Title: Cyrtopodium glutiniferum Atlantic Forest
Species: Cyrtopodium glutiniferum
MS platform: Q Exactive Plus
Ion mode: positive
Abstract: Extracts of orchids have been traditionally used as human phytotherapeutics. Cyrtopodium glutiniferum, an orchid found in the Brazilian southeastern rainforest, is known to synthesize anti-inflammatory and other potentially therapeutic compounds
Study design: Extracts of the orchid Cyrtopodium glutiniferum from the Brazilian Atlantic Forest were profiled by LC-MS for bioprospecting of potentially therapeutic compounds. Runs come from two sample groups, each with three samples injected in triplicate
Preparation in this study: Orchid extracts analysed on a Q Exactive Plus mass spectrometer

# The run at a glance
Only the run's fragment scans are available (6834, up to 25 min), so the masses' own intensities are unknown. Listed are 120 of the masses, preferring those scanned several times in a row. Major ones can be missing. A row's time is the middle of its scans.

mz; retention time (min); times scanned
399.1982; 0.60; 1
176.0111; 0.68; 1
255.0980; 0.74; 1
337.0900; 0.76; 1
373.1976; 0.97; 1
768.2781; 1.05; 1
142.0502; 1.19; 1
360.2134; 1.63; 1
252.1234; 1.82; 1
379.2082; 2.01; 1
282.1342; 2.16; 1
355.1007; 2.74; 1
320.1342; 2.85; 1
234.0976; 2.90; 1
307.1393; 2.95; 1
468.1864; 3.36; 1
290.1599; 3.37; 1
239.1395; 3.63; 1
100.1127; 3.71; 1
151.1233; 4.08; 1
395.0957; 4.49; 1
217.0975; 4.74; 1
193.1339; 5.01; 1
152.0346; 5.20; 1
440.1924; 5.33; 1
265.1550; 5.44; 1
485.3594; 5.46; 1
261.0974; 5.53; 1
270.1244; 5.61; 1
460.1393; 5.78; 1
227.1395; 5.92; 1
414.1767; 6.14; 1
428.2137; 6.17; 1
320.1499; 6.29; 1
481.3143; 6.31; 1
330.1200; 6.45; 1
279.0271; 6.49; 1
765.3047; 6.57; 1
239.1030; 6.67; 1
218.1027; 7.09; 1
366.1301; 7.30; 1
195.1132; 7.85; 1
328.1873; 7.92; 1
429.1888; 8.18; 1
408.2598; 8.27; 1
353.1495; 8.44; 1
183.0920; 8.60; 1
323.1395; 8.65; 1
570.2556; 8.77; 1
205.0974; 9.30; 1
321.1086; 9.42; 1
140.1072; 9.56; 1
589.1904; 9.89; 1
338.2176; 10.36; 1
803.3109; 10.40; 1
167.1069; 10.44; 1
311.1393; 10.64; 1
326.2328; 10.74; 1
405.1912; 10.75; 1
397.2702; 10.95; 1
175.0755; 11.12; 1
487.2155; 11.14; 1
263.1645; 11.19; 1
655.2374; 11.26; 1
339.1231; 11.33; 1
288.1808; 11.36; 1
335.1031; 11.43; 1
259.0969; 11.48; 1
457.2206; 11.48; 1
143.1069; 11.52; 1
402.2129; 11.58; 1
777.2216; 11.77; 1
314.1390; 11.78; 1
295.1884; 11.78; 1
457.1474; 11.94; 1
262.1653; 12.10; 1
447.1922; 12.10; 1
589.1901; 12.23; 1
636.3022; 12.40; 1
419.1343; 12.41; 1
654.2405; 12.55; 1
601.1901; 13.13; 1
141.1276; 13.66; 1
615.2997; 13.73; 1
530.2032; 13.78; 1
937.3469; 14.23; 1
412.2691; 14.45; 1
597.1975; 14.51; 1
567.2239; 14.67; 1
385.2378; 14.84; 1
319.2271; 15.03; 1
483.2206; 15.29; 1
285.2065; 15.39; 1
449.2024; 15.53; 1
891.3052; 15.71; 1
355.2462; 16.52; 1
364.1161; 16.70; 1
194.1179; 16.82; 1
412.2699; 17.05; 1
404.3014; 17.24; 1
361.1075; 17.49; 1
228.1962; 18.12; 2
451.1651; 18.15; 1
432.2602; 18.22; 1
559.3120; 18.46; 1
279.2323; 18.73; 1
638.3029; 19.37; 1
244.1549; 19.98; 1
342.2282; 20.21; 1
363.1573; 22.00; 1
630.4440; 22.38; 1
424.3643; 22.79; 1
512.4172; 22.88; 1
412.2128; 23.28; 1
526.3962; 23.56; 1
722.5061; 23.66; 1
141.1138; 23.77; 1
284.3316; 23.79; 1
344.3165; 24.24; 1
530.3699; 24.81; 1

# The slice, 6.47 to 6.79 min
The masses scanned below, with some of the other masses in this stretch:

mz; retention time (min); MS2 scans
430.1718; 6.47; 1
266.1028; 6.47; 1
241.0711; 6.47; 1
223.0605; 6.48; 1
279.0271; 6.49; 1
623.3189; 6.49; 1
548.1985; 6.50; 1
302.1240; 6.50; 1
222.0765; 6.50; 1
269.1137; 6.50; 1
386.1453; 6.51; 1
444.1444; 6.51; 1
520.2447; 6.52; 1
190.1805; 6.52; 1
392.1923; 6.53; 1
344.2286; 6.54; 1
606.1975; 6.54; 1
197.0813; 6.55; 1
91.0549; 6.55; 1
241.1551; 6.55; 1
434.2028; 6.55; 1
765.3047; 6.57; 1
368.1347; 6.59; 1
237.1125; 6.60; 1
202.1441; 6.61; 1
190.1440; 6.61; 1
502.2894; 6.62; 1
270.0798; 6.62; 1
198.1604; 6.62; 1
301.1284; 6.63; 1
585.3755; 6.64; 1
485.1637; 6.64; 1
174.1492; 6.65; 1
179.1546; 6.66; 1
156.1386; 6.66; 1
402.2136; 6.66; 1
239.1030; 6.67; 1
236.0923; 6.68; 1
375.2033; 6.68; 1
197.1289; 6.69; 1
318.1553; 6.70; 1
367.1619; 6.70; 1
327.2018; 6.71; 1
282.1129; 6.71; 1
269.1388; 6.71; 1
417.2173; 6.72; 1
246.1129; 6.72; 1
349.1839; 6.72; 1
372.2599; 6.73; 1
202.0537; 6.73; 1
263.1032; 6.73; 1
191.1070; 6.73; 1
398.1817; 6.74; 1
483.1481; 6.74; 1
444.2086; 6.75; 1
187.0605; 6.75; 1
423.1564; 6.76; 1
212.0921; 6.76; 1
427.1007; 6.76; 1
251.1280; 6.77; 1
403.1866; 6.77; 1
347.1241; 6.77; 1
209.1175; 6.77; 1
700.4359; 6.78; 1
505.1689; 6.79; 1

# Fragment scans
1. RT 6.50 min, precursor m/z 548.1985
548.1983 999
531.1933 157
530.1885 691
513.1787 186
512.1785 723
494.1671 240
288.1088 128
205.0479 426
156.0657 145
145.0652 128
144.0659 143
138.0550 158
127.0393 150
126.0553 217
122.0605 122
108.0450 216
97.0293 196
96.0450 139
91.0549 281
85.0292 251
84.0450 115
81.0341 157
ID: Tentative composition C23H34NO14+.
Peaks:
m/z 548.1983 C23H34NO14+ (precursor)
m/z 530.1885 C23H32NO13+ (loss of H2O)
m/z 512.1785 C23H30NO12+ (loss of 2 H2O)
m/z 494.1671 C23H28NO11+ (loss of 3 H2O)
m/z 288.1088 C12H18NO7+
m/z 156.0657 C7H10NO3+
m/z 145.0652 C10H9O+
m/z 144.0659 C6H10NO3+
m/z 138.0550 C7H8NO2+
m/z 127.0393 C6H7O3+
m/z 126.0553 C6H8NO2+
m/z 122.0605 C7H8NO+
m/z 108.0450 C6H6NO+
m/z 97.0293 C5H5O2+
m/z 96.0450 C5H6NO+
m/z 91.0549 C7H7+
m/z 85.0292 C4H5O2+
m/z 84.0450 C4H6NO+
m/z 81.0341 C5H5O+

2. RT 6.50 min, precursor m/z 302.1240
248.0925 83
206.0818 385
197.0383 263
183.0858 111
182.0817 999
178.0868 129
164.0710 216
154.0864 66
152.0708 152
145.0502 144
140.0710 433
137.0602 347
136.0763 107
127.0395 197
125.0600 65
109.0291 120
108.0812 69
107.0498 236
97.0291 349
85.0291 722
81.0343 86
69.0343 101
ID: Likely formula C13H19NO7 ([M+H]+, ion C13H20NO7+).
Peaks:
m/z 248.0925 C13H14NO4+ (loss of 3 H2O)
m/z 206.0818 C11H12NO3+
m/z 182.0817 C9H12NO3+ (loss of C4H8O4)
m/z 178.0868 C10H12NO2+ (loss of C3H8O5)
m/z 164.0710 C9H10NO2+ (loss of C4H10O5)
m/z 154.0864 C8H12NO2+ (loss of C5H8O5)
m/z 152.0708 C8H10NO2+ (loss of C5H10O5)
m/z 145.0502 C6H9O4+ (loss of C7H11NO3)
m/z 140.0710 C7H10NO2+ (loss of C6H10O5)
m/z 137.0602 C8H9O2+ (loss of C5H11NO5)
m/z 136.0763 C8H10NO+ (loss of C5H10O6)
m/z 127.0395 C6H7O3+ (loss of C7H13NO4)
m/z 125.0600 C7H9O2+ (loss of C6H11NO5)
m/z 109.0291 C6H5O2+ (loss of C7H15NO5)
m/z 108.0812 C7H10N+ (loss of C6H10O7)
m/z 107.0498 C7H7O+ (loss of C6H13NO6)
m/z 97.0291 C5H5O2+
m/z 85.0291 C4H5O2+
m/z 81.0343 C5H5O+
m/z 69.0343 C4H5O+
Possible structures for C13H19NO7 [M+H]+ (probability):
CCC1=C(C)C(=O)N(C2OC(CO)C(O)C(O)C2O)C1=O: 20%
not listed: 80%

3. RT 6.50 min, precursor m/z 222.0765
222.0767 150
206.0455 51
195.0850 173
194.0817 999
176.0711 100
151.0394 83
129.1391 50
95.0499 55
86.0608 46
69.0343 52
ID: Likely formula C11H11NO4 ([M+H]+, ion C11H12NO4+).
Peaks:
m/z 222.0767 C11H12NO4+ (precursor)
m/z 206.0455 C10H8NO4+ (loss of CH4)
m/z 194.0817 C10H12NO3+ (loss of CO)
m/z 176.0711 C10H10NO2+ (loss of CH2O2)
m/z 151.0394 C8H7O3+ (loss of C3H5NO)
m/z 95.0499 C6H7O+ (loss of C5H5NO3)
m/z 86.0608 C4H8NO+ (loss of C7H4O3)
m/z 69.0343 C4H5O+ (loss of C7H7NO3)

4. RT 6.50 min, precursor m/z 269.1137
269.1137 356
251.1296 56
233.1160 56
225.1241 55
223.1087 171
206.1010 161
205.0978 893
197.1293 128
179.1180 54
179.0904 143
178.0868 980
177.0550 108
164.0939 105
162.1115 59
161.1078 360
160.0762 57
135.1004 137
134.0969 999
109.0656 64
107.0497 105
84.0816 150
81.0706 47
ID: Likely formula C12H16N2O5 ([M+H]+, ion C12H17N2O5+).
Peaks:
m/z 269.1137 C12H17N2O5+ (precursor)
m/z 225.1241 C11H17N2O3+ (loss of CO2)
m/z 223.1087 C11H15N2O3+ (loss of CH2O2)
m/z 205.0978 C11H13N2O2+ (loss of CH2O2 + H2O)
m/z 197.1293 C10H17N2O2+ (loss of C2O3)
m/z 179.1180 C10H15N2O+ (loss of C2H2O4)
m/z 178.0868 C10H12NO2+ (loss of C2H5NO3)
m/z 177.0550 C10H9O3+ (loss of C2H8N2O2)
m/z 161.1078 C10H13N2+ (loss of C2H4O5)
m/z 160.0762 C10H10NO+ (loss of C2H7NO4)
m/z 134.0969 C9H12N+ (loss of C3H5NO5)
m/z 109.0656 C7H9O+ (loss of C5H8N2O4)
m/z 107.0497 C7H7O+ (loss of C5H10N2O4)
m/z 84.0816 C5H10N+ (loss of C7H7NO5)
m/z 81.0706 C6H9+ (loss of C6H8N2O5)
Possible structures for C12H16N2O5 [M+H]+ (probability):
NC(CCCCn1c(C=O)ccc1C(=O)O)C(=O)O (in silico): 18%
not listed: 82%

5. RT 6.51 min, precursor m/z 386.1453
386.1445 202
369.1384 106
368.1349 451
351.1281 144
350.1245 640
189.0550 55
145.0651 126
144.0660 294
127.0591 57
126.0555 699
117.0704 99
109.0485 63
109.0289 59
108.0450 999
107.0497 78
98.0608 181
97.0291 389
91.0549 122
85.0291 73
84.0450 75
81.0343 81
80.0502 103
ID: Likely formula C17H23NO9 ([M+H]+, ion C17H24NO9+).
Peaks:
m/z 386.1445 C17H24NO9+ (precursor)
m/z 368.1349 C17H22NO8+ (loss of H2O)
m/z 350.1245 C17H20NO7+ (loss of 2 H2O)
m/z 189.0550 C11H9O3+ (loss of C6H15NO6)
m/z 145.0651 C10H9O+
m/z 144.0660 C6H10NO3+
m/z 126.0555 C6H8NO2+
m/z 117.0704 C9H9+
m/z 109.0289 C6H5O2+
m/z 108.0450 C6H6NO+
m/z 107.0497 C7H7O+
m/z 98.0608 C5H8NO+
m/z 97.0291 C5H5O2+
m/z 91.0549 C7H7+
m/z 85.0291 C4H5O2+
m/z 84.0450 C4H6NO+
m/z 81.0343 C5H5O+
m/z 80.0502 C5H6N+

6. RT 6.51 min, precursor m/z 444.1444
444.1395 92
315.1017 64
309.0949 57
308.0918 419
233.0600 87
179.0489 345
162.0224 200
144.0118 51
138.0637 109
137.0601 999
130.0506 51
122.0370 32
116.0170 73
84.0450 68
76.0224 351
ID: [M+H]+ of C18H25N3O8S; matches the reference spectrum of c1(OC)cc(CNC(CCC(=O)NC(CS)C(=O)NCC(=O)O)C(=O)O)ccc1O. Stereochemistry is not determined.
Peaks:
m/z 308.0918 C10H18N3O6S+ (piece *NC(CCC(=O)NC(CS)C(=O)NCC(=O)O)C(=O)O)
m/z 179.0489 C5H11N2O3S+ (piece *NC(CS)C(=O)NCC(=O)O)
m/z 162.0224 C5H8NO3S+ (piece *C(CS)C(=O)NCC(=O)O)
m/z 144.0118 C5H6NO2S+
m/z 137.0601 C8H9O2+ (piece *Cc1ccc(O)c(OC)c1)
m/z 130.0506 C5H8NO3+
m/z 116.0170 C4H6NOS+
m/z 84.0450 C4H6NO+
m/z 76.0224 C2H6NS+

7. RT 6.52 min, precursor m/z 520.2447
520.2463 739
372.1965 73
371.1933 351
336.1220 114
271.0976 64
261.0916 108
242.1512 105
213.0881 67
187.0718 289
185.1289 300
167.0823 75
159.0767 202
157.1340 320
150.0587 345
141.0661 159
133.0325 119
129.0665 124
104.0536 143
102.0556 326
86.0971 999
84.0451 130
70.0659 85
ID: Likely formula C21H37N5O8S ([M+H]+, ion C21H38N5O8S+). Likely class: Polypeptides.
Peaks:
m/z 520.2463 C21H38N5O8S+ (precursor)
m/z 371.1933 C16H27N4O6+ (loss of C5H11NO2S)
m/z 242.1512 C11H20N3O3+
m/z 213.0881 C9H13N2O4+
m/z 187.0718 C7H11N2O4+
m/z 185.1289 C9H17N2O2+
m/z 167.0823 C8H11N2O2+
m/z 159.0767 C6H11N2O3+
m/z 157.1340 C8H17N2O+
m/z 150.0587 C5H12NO2S+
m/z 141.0661 C6H9N2O2+
m/z 133.0325 C5H9O2S+
m/z 129.0665 C5H9N2O2+
m/z 104.0536 C4H10NS+
m/z 102.0556 C4H8NO2+
m/z 86.0971 C5H12N+
m/z 84.0451 C4H6NO+
m/z 70.0659 C4H8N+

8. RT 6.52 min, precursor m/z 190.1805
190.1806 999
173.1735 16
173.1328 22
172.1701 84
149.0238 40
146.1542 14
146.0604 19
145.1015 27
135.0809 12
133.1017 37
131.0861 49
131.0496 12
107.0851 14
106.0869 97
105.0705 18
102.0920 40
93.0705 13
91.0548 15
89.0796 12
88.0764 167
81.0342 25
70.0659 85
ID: Ion formula C10H24NO2+; adduct and structure open.
Peaks:
m/z 190.1806 C10H24NO2+ (precursor)
m/z 172.1701 C10H22NO+ (loss of H2O)
m/z 93.0705 C7H9+

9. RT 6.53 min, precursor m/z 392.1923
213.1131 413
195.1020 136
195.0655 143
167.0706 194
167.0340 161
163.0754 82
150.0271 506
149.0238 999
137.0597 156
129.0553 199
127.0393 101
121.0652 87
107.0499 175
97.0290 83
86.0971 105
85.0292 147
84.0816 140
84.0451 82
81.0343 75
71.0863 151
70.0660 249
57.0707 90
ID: Ion formula C17H30NO9+; adduct and structure open.
Peaks:
m/z 213.1131 C11H17O4+ (loss of C6H13NO5)
m/z 195.1020 C11H15O3+ (loss of C6H15NO6)
m/z 195.0655 C10H11O4+
m/z 167.0706 C9H11O3+
m/z 167.0340 C8H7O4+
m/z 163.0754 C10H11O2+
m/z 149.0238 C8H5O3+
m/z 137.0597 C8H9O2+
m/z 129.0553 C6H9O3+
m/z 127.0393 C6H7O3+
m/z 121.0652 C8H9O+
m/z 107.0499 C7H7O+
m/z 97.0290 C5H5O2+
m/z 85.0292 C4H5O2+
m/z 81.0343 C5H5O+
m/z 71.0863 C5H11+
m/z 57.0707 C4H9+

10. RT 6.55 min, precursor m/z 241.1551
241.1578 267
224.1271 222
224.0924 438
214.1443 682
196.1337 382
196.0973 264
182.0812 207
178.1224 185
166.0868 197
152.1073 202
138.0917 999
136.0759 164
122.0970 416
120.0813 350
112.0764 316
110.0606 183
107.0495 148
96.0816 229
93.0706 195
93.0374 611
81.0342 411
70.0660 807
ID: Tentative composition C12H21N2O3+. This ion alone may not settle the call.
Peaks:
m/z 241.1578 C12H21N2O3+ (precursor)
m/z 214.1443 C11H20NO3+ (loss of HCN)
m/z 196.1337 C11H18NO2+ (loss of CH3NO)
m/z 196.0973 C10H14NO3+ (loss of C2H7N)
m/z 182.0812 C9H12NO3+ (loss of C3H9N)
m/z 166.0868 C9H12NO2+ (loss of C3H9NO)
m/z 152.1073 C9H14NO+ (loss of C3H7NO2)
m/z 138.0917 C8H12NO+ (loss of C4H9NO2)
m/z 136.0759 C8H10NO+ (loss of C4H11NO2)
m/z 122.0970 C8H12N+ (loss of C4H9NO3)
m/z 120.0813 C8H10N+ (loss of C4H11NO3)
m/z 112.0764 C6H10NO+ (loss of C6H11NO2)
m/z 110.0606 C6H8NO+ (loss of C6H13NO2)
m/z 107.0495 C7H7O+ (loss of C5H14N2O2)
m/z 96.0816 C6H10N+ (loss of C6H11NO3)
m/z 93.0706 C7H9+ (loss of C5H12N2O3)
m/z 81.0342 C5H5O+ (loss of C7H16N2O2)
m/z 70.0660 C4H8N+ (loss of C8H13NO3)

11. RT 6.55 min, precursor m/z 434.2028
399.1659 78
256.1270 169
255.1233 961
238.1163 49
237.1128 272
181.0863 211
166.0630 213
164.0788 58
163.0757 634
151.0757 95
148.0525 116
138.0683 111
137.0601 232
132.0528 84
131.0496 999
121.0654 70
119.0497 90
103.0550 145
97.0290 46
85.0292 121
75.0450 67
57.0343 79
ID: [M+NH4]+ of C19H28O10; a weak lead is COc1cc(C=CCO)ccc1OC(CO)COC1OC(CO)C(O)C(O)C1O or something close to it.
Peaks:
m/z 399.1659 C19H27O9+ (loss of H2O + NH3)
m/z 255.1233 C13H19O5+ (loss of C6H13NO5)
m/z 237.1128 C13H17O4+ (loss of C6H15NO6)
m/z 181.0863 C10H13O3+
m/z 166.0630 C9H10O3+•
m/z 163.0757 C10H11O2+
m/z 151.0757 C9H11O2+
m/z 148.0525 C9H8O2+•
m/z 138.0683 C8H10O2+•
m/z 137.0601 C8H9O2+
m/z 131.0496 C9H7O+
m/z 121.0654 C8H9O+
m/z 119.0497 C8H7O+
m/z 103.0550 C8H7+
m/z 97.0290 C5H5O2+
m/z 85.0292 C4H5O2+
m/z 75.0450 C3H7O2+
m/z 57.0343 C3H5O+
Possible structures for C19H28O10 [M+NH4]+ (probability):
COc1cc(C=CCO)ccc1OC(CO)COC1OC(CO)C(O)C(O)C1O: 28%
COc1cc(C=CCOC(CO)COC2OC(CO)C(O)C(O)C2O)ccc1O: 13%
not listed: 59%

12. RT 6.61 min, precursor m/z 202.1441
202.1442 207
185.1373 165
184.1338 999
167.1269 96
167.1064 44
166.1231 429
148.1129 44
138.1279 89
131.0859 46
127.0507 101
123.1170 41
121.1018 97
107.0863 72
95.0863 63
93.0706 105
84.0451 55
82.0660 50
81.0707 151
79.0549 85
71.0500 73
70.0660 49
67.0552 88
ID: Likely formula C10H19NO3 ([M+H]+, ion C10H20NO3+).
Peaks:
m/z 202.1442 C10H20NO3+ (precursor)
m/z 184.1338 C10H18NO2+ (loss of H2O)
m/z 166.1231 C10H16NO+ (loss of 2 H2O)
m/z 148.1129 C10H14N+ (loss of 3 H2O)
m/z 138.1279 C9H16N+ (loss of CH2O2 + H2O)
m/z 131.0859 C10H11+
m/z 123.1170 C9H15+ (loss of CH5NO3)
m/z 121.1018 C9H13+
m/z 107.0863 C8H11+
m/z 95.0863 C7H11+ (loss of C3H9NO3)
m/z 93.0706 C7H9+
m/z 84.0451 C4H6NO+ (loss of C6H14O2)
m/z 82.0660 C5H8N+ (loss of C5H12O3)
m/z 81.0707 C6H9+ (loss of C4H11NO3)
m/z 79.0549 C6H7+
m/z 71.0500 C4H7O+ (loss of C6H13NO2)
m/z 70.0660 C4H8N+ (loss of C6H12O3)
m/z 67.0552 C5H7+ (loss of C5H13NO3)
Possible structures for C10H19NO3 [M+H]+ (probability):
10-amino-9-oxodecanoic acid, NCC(=O)CCCCCCCC(=O)O: 10%
not listed: 90%

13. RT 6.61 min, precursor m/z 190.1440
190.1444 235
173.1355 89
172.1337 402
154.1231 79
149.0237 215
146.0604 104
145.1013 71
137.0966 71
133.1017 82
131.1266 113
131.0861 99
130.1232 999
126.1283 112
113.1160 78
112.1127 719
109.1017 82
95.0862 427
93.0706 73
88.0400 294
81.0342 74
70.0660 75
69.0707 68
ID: Likely formula C9H19NO3 ([M+H]+, ion C9H20NO3+). Likely class: Carboxylic acids and derivatives.
Peaks:
m/z 190.1444 C9H20NO3+ (precursor)
m/z 172.1337 C9H18NO2+ (loss of H2O)
m/z 154.1231 C9H16NO+ (loss of 2 H2O)
m/z 137.0966 C9H13O+ (loss of 2 H2O + NH3)
m/z 130.1232 C7H16NO+ (loss of C2H4O2)
m/z 126.1283 C8H16N+ (loss of CH2O2 + H2O)
m/z 112.1127 C7H14N+ (loss of C2H6O3)
m/z 109.1017 C8H13+
m/z 95.0862 C7H11+
m/z 93.0706 C7H9+
m/z 88.0400 C3H6NO2+ (loss of C6H14O)
m/z 81.0342 C5H5O+
m/z 70.0660 C4H8N+ (loss of C5H12O3)
m/z 69.0707 C5H9+ (loss of C4H11NO3)
Possible structures for C9H19NO3 [M+H]+ (probability):
CCCCCC(O)C(N)CC(=O)O (in silico): 13%
not listed: 87%

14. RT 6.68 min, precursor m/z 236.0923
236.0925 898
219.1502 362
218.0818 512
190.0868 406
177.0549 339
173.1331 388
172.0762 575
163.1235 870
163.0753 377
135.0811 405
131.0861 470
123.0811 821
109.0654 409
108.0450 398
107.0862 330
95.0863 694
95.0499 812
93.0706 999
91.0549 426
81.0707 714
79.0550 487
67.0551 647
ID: Ion formula C12H14NO4+; adduct and structure open.
Peaks:
m/z 236.0925 C12H14NO4+ (precursor)
m/z 218.0818 C12H12NO3+ (loss of H2O)
m/z 190.0868 C11H12NO2+ (loss of CH2O2)
m/z 177.0549 C10H9O3+ (loss of C2H5NO)
m/z 172.0762 C11H10NO+ (loss of CH2O2 + H2O)
m/z 163.0753 C10H11O2+ (loss of C2H3NO2)
m/z 135.0811 C9H11O+ (loss of C3H3NO3)
m/z 131.0861 C10H11+ (loss of C2H3NO4)
m/z 123.0811 C8H11O+ (loss of C4H3NO3)
m/z 109.0654 C7H9O+ (loss of C5H5NO3)
m/z 108.0450 C6H6NO+ (loss of C6H8O3)
m/z 107.0862 C8H11+ (loss of C4H3NO4)
m/z 95.0863 C7H11+ (loss of C5H3NO4)
m/z 95.0499 C6H7O+ (loss of C6H7NO3)
m/z 93.0706 C7H9+ (loss of C5H5NO4)
m/z 91.0549 C7H7+ (loss of C5H7NO4)
m/z 81.0707 C6H9+ (loss of C6H5NO4)
m/z 79.0550 C6H7+ (loss of C6H7NO4)
m/z 67.0551 C5H7+ (loss of C7H7NO4)

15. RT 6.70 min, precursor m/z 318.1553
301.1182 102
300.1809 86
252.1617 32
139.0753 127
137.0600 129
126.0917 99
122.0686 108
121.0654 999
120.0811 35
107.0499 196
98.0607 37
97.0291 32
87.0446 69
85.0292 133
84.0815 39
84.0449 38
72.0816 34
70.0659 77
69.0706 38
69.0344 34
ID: Ion formula C14H24NO7+; adduct and structure open.
Peaks:
m/z 139.0753 C8H11O2+ (loss of C6H13NO5)
m/z 137.0600 C8H9O2+ (loss of C6H15NO5)
m/z 121.0654 C8H9O+ (loss of C6H15NO6)
m/z 107.0499 C7H7O+
m/z 87.0446 C4H7O2+
m/z 85.0292 C4H5O2+

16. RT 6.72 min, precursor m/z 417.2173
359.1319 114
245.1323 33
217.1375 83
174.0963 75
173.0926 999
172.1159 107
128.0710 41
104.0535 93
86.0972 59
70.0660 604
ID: Likely formula C18H32N4O5S ([M+H]+, ion C18H33N4O5S+).
Peaks:
m/z 217.1375 C10H21N2OS+
m/z 173.0926 C7H13N2O3+
m/z 172.1159 C9H18NS+
m/z 128.0710 C6H10NO2+
m/z 104.0535 C4H10NS+
m/z 86.0972 C5H12N+
m/z 70.0660 C4H8N+
Possible structures for C18H32N4O5S [M+H]+ (probability):
CSCCC(N)C(=O)NC(CC(C)C)C(=O)N1CCCC1C(=O)NCC(=O)O (in silico): 9%
CCC(C)C(NC(=O)C(N)CCSC)C(=O)N1CCCC1C(=O)NCC(=O)O (in silico): 5%
not listed: 86%

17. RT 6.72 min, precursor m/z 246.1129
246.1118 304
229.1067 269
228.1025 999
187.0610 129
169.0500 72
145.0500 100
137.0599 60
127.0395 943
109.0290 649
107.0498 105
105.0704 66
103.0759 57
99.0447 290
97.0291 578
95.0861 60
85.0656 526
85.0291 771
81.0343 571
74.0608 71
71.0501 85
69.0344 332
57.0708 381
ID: Ion formula C14H16NO3+; adduct and structure open.
Peaks:
m/z 246.1118 C14H16NO3+ (precursor)
m/z 228.1025 C14H14NO2+ (loss of H2O)
m/z 137.0599 C8H9O2+ (loss of C6H7NO)
m/z 127.0395 C6H7O3+ (loss of C8H9N)
m/z 109.0290 C6H5O2+ (loss of C8H11NO)
m/z 107.0498 C7H7O+ (loss of C7H9NO2)
m/z 105.0704 C8H9+ (loss of C6H7NO3)
m/z 103.0759 C5H11O2+ (loss of C9H5NO)
m/z 99.0447 C5H7O2+ (loss of C9H9NO)
m/z 97.0291 C5H5O2+ (loss of C9H11NO)
m/z 95.0861 C7H11+ (loss of C7H5NO3)
m/z 85.0656 C5H9O+ (loss of C9H7NO2)
m/z 85.0291 C4H5O2+ (loss of C10H11NO)
m/z 81.0343 C5H5O+ (loss of C9H11NO2)
m/z 74.0608 C3H8NO+ (loss of C11H8O2)
m/z 71.0501 C4H7O+ (loss of C10H9NO2)
m/z 69.0344 C4H5O+ (loss of C10H11NO2)
m/z 57.0708 C4H9+ (loss of C10H7NO3)

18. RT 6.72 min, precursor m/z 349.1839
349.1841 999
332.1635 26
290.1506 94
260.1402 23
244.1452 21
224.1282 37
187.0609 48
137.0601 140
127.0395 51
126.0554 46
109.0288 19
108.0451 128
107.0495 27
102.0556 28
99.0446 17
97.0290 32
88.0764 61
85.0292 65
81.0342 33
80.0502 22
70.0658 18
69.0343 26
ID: Low-mass fragments fit 127.0395 C6H7O3+, 126.0554 C6H8NO2+, 109.0288 C6H5O2+, 108.0451 C6H6NO+, 107.0495 C7H7O+, 102.0556 C4H8NO2+, 99.0446 C5H7O2+, 97.0290 C5H5O2+, 88.0764 C4H10NO+, 85.0292 C4H5O2+, 81.0342 C5H5O+, 80.0502 C5H6N+, 70.0658 C4H8N+, 69.0343 C4H5O+. No confident formula. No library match.

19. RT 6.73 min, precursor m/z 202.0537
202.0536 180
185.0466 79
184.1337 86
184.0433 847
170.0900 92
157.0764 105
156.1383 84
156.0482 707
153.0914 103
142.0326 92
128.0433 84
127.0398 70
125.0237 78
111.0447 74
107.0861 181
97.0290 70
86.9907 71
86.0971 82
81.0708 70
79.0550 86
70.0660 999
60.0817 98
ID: Likely formula C8H11NO3S ([M+H]+, ion C8H12NO3S+).
Peaks:
m/z 202.0536 C8H12NO3S+ (precursor)
m/z 184.0433 C8H10NO2S+ (loss of H2O)
m/z 156.0482 C7H10NOS+ (loss of CH2O2)
m/z 142.0326 C6H8NOS+ (loss of C2H4O2)
m/z 127.0398 C6H7O3+ (loss of C2H5NS)
m/z 125.0237 C6H5O3+ (loss of C2H7NS)
m/z 111.0447 C6H7O2+ (loss of C2H5NOS)
m/z 107.0861 C8H11+ (loss of HNO3S)
m/z 97.0290 C5H5O2+ (loss of C3H7NOS)
m/z 86.9907 C3H3OS+ (loss of C5H9NO2)
m/z 86.0971 C5H12N+ (loss of C3O3S)
m/z 81.0708 C6H9+ (loss of C2H3NO3S)
m/z 79.0550 C6H7+ (loss of C2H5NO3S)
m/z 70.0660 C4H8N+ (loss of C4H4O3S)

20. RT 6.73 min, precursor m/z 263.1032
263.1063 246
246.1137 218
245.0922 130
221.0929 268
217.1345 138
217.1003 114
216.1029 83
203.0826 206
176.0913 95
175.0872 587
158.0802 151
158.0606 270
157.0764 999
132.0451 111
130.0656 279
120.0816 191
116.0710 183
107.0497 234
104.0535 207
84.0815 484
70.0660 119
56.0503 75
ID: Likely formula C13H14N2O4 ([M+H]+, ion C13H15N2O4+). Likely class: Indoles and derivatives.
Peaks:
m/z 263.1063 C13H15N2O4+ (precursor)
m/z 221.0929 C11H13N2O3+ (loss of C2H2O)
m/z 203.0826 C11H11N2O2+ (loss of C2H4O2)
m/z 175.0872 C10H11N2O+ (loss of C3H4O3)
m/z 158.0606 C10H8NO+ (loss of C3H7NO3)
m/z 157.0764 C10H9N2+ (loss of C3H6O4)
m/z 132.0451 C8H6NO+ (loss of C5H9NO3)
m/z 130.0656 C9H8N+ (loss of C4H7NO4)
m/z 120.0816 C8H10N+ (loss of C5H5NO4)
m/z 116.0710 C5H10NO2+ (loss of C8H5NO2)
m/z 107.0497 C7H7O+ (loss of C6H8N2O3)
m/z 84.0815 C5H10N+ (loss of C8H5NO4)
m/z 70.0660 C4H8N+ (loss of C9H7NO4)
m/z 56.0503 C3H6N+
Possible structures for C13H14N2O4 [M+H]+ (probability):
CC(=O)N1C(C(=O)O)CC2(O)c3ccccc3NC12: 35%
2-acetamido-3-(2-oxo-1,3-dihydroindol-3-yl)propanoic acid, CC(=O)NC(CC1C(=O)Nc2ccccc21)C(=O)O: 16%
not listed: 49%

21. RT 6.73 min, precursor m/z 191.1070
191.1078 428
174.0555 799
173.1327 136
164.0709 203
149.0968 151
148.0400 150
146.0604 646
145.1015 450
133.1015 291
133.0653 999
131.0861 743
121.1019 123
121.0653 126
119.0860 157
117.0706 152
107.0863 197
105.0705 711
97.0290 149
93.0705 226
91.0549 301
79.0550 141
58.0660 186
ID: Ion formula C12H15O2+; adduct and structure open.
Peaks:
m/z 191.1078 C12H15O2+ (precursor)
m/z 149.0968 C10H13O+ (loss of C2H2O)
m/z 145.1015 C11H13+ (loss of CH2O2)
m/z 133.1015 C10H13+ (loss of C2H2O2)
m/z 133.0653 C9H9O+ (loss of C3H6O)
m/z 131.0861 C10H11+ (loss of C2H4O2)
m/z 121.1019 C9H13+ (loss of C3H2O2)
m/z 121.0653 C8H9O+ (loss of C4H6O)
m/z 119.0860 C9H11+ (loss of C3H4O2)
m/z 117.0706 C9H9+ (loss of C3H6O2)
m/z 107.0863 C8H11+ (loss of C4H4O2)
m/z 105.0705 C8H9+ (loss of C4H6O2)
m/z 97.0290 C5H5O2+ (loss of C7H10)
m/z 93.0705 C7H9+ (loss of C5H6O2)
m/z 91.0549 C7H7+ (loss of C5H8O2)
m/z 79.0550 C6H7+ (loss of C6H8O2)

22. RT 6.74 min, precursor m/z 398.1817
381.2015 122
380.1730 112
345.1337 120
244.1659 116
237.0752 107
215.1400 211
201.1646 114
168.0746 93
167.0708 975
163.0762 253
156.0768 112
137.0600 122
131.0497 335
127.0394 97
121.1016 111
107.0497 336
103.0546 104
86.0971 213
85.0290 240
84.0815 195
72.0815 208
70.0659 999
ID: Formula only (level 4): ion C19H28NO8+; adduct uncertain.
Peaks:
m/z 380.1730 C19H26NO7+ (loss of H2O)
m/z 201.1646 C15H21+ (loss of C4H7NO8)
m/z 167.0708 C9H11O3+
m/z 163.0762 C10H11O2+
m/z 137.0600 C8H9O2+
m/z 131.0497 C9H7O+
m/z 127.0394 C6H7O3+
m/z 121.1016 C9H13+
m/z 107.0497 C7H7O+
m/z 103.0546 C8H7+
m/z 86.0971 C5H12N+
m/z 85.0290 C4H5O2+
m/z 84.0815 C5H10N+
m/z 72.0815 C4H10N+
m/z 70.0659 C4H8N+

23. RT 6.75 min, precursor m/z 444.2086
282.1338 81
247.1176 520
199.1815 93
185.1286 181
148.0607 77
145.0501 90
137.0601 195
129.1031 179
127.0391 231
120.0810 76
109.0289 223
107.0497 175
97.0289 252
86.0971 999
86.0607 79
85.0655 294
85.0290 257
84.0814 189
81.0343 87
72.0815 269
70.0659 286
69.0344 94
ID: Ion formula C17H34NO12+; adduct and structure open.
Peaks:
m/z 145.0501 C6H9O4+
m/z 137.0601 C8H9O2+
m/z 127.0391 C6H7O3+
m/z 109.0289 C6H5O2+
m/z 107.0497 C7H7O+
m/z 97.0289 C5H5O2+
m/z 85.0655 C5H9O+
m/z 85.0290 C4H5O2+
m/z 81.0343 C5H5O+
m/z 69.0344 C4H5O+

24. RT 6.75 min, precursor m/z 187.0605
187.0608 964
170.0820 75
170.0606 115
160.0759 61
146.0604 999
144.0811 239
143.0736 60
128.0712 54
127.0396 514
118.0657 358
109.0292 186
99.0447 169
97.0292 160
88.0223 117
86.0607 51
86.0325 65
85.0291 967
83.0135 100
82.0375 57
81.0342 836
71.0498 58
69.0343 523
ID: Ion formula C8H11O5+; adduct and structure open.
Peaks:
m/z 187.0608 C8H11O5+ (precursor)
m/z 127.0396 C6H7O3+ (loss of C2H4O2)
m/z 109.0292 C6H5O2+ (loss of C2H6O3)
m/z 99.0447 C5H7O2+ (loss of C3H4O3)
m/z 97.0292 C5H5O2+ (loss of C3H6O3)
m/z 85.0291 C4H5O2+ (loss of C4H6O3)
m/z 83.0135 C4H3O2+ (loss of C4H8O3)
m/z 81.0342 C5H5O+ (loss of C3H6O4)
m/z 71.0498 C4H7O+ (loss of C4H4O4)
m/z 69.0343 C4H5O+ (loss of C4H6O4)
Possible structures (probability):
CC(=O)OC1C2OCC(O2)C(O)C1O as [M+H-H2O]+: 15%
CC(=O)OC1C(O)C2COC(O2)C1O as [M+H-H2O]+: 12%
CC(=O)OC1C2OCC(O2)C2OC21 as [M+H]+: 3%
not listed: 70%

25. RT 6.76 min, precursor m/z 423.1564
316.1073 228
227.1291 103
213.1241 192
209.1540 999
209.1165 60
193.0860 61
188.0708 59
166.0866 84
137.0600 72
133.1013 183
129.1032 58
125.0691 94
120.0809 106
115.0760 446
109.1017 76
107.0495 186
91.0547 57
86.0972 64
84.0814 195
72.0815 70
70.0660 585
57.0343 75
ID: Low-mass fragments fit 133.1013 C10H13+, 129.1032 C6H13N2O+, 120.0809 C8H10N+, 115.0760 C6H11O2+, 109.1017 C8H13+, 107.0495 C7H7O+, 91.0547 C7H7+, 86.0972 C5H12N+, 84.0814 C5H10N+, 72.0815 C4H10N+. Commonly read as 84.0814 (lysine or pipecolate immonium), though other structures fit. No confident formula. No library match.

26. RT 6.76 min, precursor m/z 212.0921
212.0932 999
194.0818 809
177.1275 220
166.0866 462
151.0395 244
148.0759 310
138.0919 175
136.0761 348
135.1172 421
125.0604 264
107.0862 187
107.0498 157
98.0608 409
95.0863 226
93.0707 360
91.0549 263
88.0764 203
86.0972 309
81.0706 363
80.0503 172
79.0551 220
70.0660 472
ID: Likely formula C10H13NO4 ([M+H]+, ion C10H14NO4+).
Peaks:
m/z 212.0932 C10H14NO4+ (precursor)
m/z 194.0818 C10H12NO3+ (loss of H2O)
m/z 166.0866 C9H12NO2+ (loss of CH2O2)
m/z 151.0395 C8H7O3+ (loss of C2H7NO)
m/z 148.0759 C9H10NO+ (loss of CH2O2 + H2O)
m/z 138.0919 C8H12NO+ (loss of C2H2O3)
m/z 136.0761 C8H10NO+ (loss of C2H4O3)
m/z 125.0604 C7H9O2+ (loss of C3H5NO2)
m/z 107.0862 C8H11+ (loss of C2H3NO4)
m/z 107.0498 C7H7O+ (loss of C3H7NO3)
m/z 98.0608 C5H8NO+ (loss of C5H6O3)
m/z 95.0863 C7H11+ (loss of C3H3NO4)
m/z 93.0707 C7H9+ (loss of C3H5NO4)
m/z 91.0549 C7H7+ (loss of C3H7NO4)
m/z 88.0764 C4H10NO+ (loss of C6H4O3)
m/z 81.0706 C6H9+ (loss of C4H5NO4)
m/z 80.0503 C5H6N+ (loss of C5H8O4)
m/z 79.0551 C6H7+ (loss of C4H7NO4)
m/z 70.0660 C4H8N+ (loss of C6H6O4)

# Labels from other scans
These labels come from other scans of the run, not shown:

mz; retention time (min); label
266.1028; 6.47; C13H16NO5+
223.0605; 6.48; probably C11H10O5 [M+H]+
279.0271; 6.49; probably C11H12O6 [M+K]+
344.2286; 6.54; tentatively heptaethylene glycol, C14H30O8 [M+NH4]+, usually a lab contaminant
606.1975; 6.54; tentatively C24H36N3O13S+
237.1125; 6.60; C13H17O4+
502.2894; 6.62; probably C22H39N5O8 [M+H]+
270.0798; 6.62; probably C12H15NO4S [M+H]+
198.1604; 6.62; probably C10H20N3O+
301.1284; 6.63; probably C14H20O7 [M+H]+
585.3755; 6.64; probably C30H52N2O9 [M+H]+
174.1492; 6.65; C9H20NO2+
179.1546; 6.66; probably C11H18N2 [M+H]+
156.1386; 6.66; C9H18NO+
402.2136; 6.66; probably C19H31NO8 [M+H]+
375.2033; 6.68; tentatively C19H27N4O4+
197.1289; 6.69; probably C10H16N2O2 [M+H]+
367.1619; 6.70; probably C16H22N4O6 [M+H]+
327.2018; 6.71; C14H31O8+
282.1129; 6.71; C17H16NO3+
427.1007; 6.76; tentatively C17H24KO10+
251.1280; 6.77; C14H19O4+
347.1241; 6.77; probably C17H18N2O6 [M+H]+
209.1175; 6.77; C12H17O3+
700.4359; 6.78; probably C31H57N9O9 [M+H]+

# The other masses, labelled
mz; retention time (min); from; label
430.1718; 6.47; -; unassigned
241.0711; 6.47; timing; probably [M+H]+ of the molecule that gives 279.0271 (C11H12O6)
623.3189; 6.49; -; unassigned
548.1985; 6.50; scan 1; tentatively C23H34NO14+
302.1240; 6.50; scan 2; probably C13H19NO7 [M+H]+
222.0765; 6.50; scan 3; probably C11H11NO4 [M+H]+
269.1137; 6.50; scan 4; probably C12H16N2O5 [M+H]+
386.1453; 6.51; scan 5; probably C17H23NO9 [M+H]+
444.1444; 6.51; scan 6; putatively COc1cc(CNC(CCC(=O)NC(CS)C(=O)NCC(=O)O)C(=O)O)ccc1O, C18H25N3O8S [M+H]+
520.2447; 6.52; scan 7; probably C21H37N5O8S [M+H]+
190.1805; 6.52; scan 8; C10H24NO2+
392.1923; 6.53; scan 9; C17H30NO9+
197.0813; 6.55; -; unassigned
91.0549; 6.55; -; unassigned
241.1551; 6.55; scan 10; tentatively C12H21N2O3+
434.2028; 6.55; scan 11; tentatively COc1cc(C=CCO)ccc1OC(CO)COC1OC(CO)C(O)C(O)C1O or an isomer, C19H28O10 [M+NH4]+
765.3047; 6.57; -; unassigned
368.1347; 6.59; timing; probably [M+H-H2O]+ of the molecule that gives 386.1453 (C17H23NO9)
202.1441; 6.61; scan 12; probably C10H19NO3 [M+H]+
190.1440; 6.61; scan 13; probably C9H19NO3 [M+H]+
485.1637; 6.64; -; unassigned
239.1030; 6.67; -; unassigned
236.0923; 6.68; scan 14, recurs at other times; C12H14NO4+ (perhaps background, or a peak's tail)
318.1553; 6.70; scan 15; C14H24NO7+
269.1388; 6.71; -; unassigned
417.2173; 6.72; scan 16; probably C18H32N4O5S [M+H]+
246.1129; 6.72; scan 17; C14H16NO3+
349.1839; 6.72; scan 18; unassigned
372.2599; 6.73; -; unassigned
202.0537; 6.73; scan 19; probably C8H11NO3S [M+H]+
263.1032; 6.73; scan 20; probably C13H14N2O4 [M+H]+
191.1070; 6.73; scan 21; C12H15O2+
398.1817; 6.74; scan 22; C19H28NO8+
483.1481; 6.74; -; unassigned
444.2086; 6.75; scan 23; C17H34NO12+
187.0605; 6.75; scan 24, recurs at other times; C8H11O5+ (perhaps background, or a peak's tail)
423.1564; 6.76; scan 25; unassigned
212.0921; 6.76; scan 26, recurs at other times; probably C10H13NO4 [M+H]+ (perhaps background, or a peak's tail)
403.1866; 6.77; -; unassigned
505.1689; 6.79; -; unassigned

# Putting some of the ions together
- At 6.49 min, 2 masses probably come from one molecule, C11H12O6: 279.0271 [M+K]+ and 241.0711 [M+H]+.
- At 6.51 min, 2 masses probably come from one molecule, C17H23NO9: 386.1453 [M+H]+ and 368.1347 [M+H-H2O]+.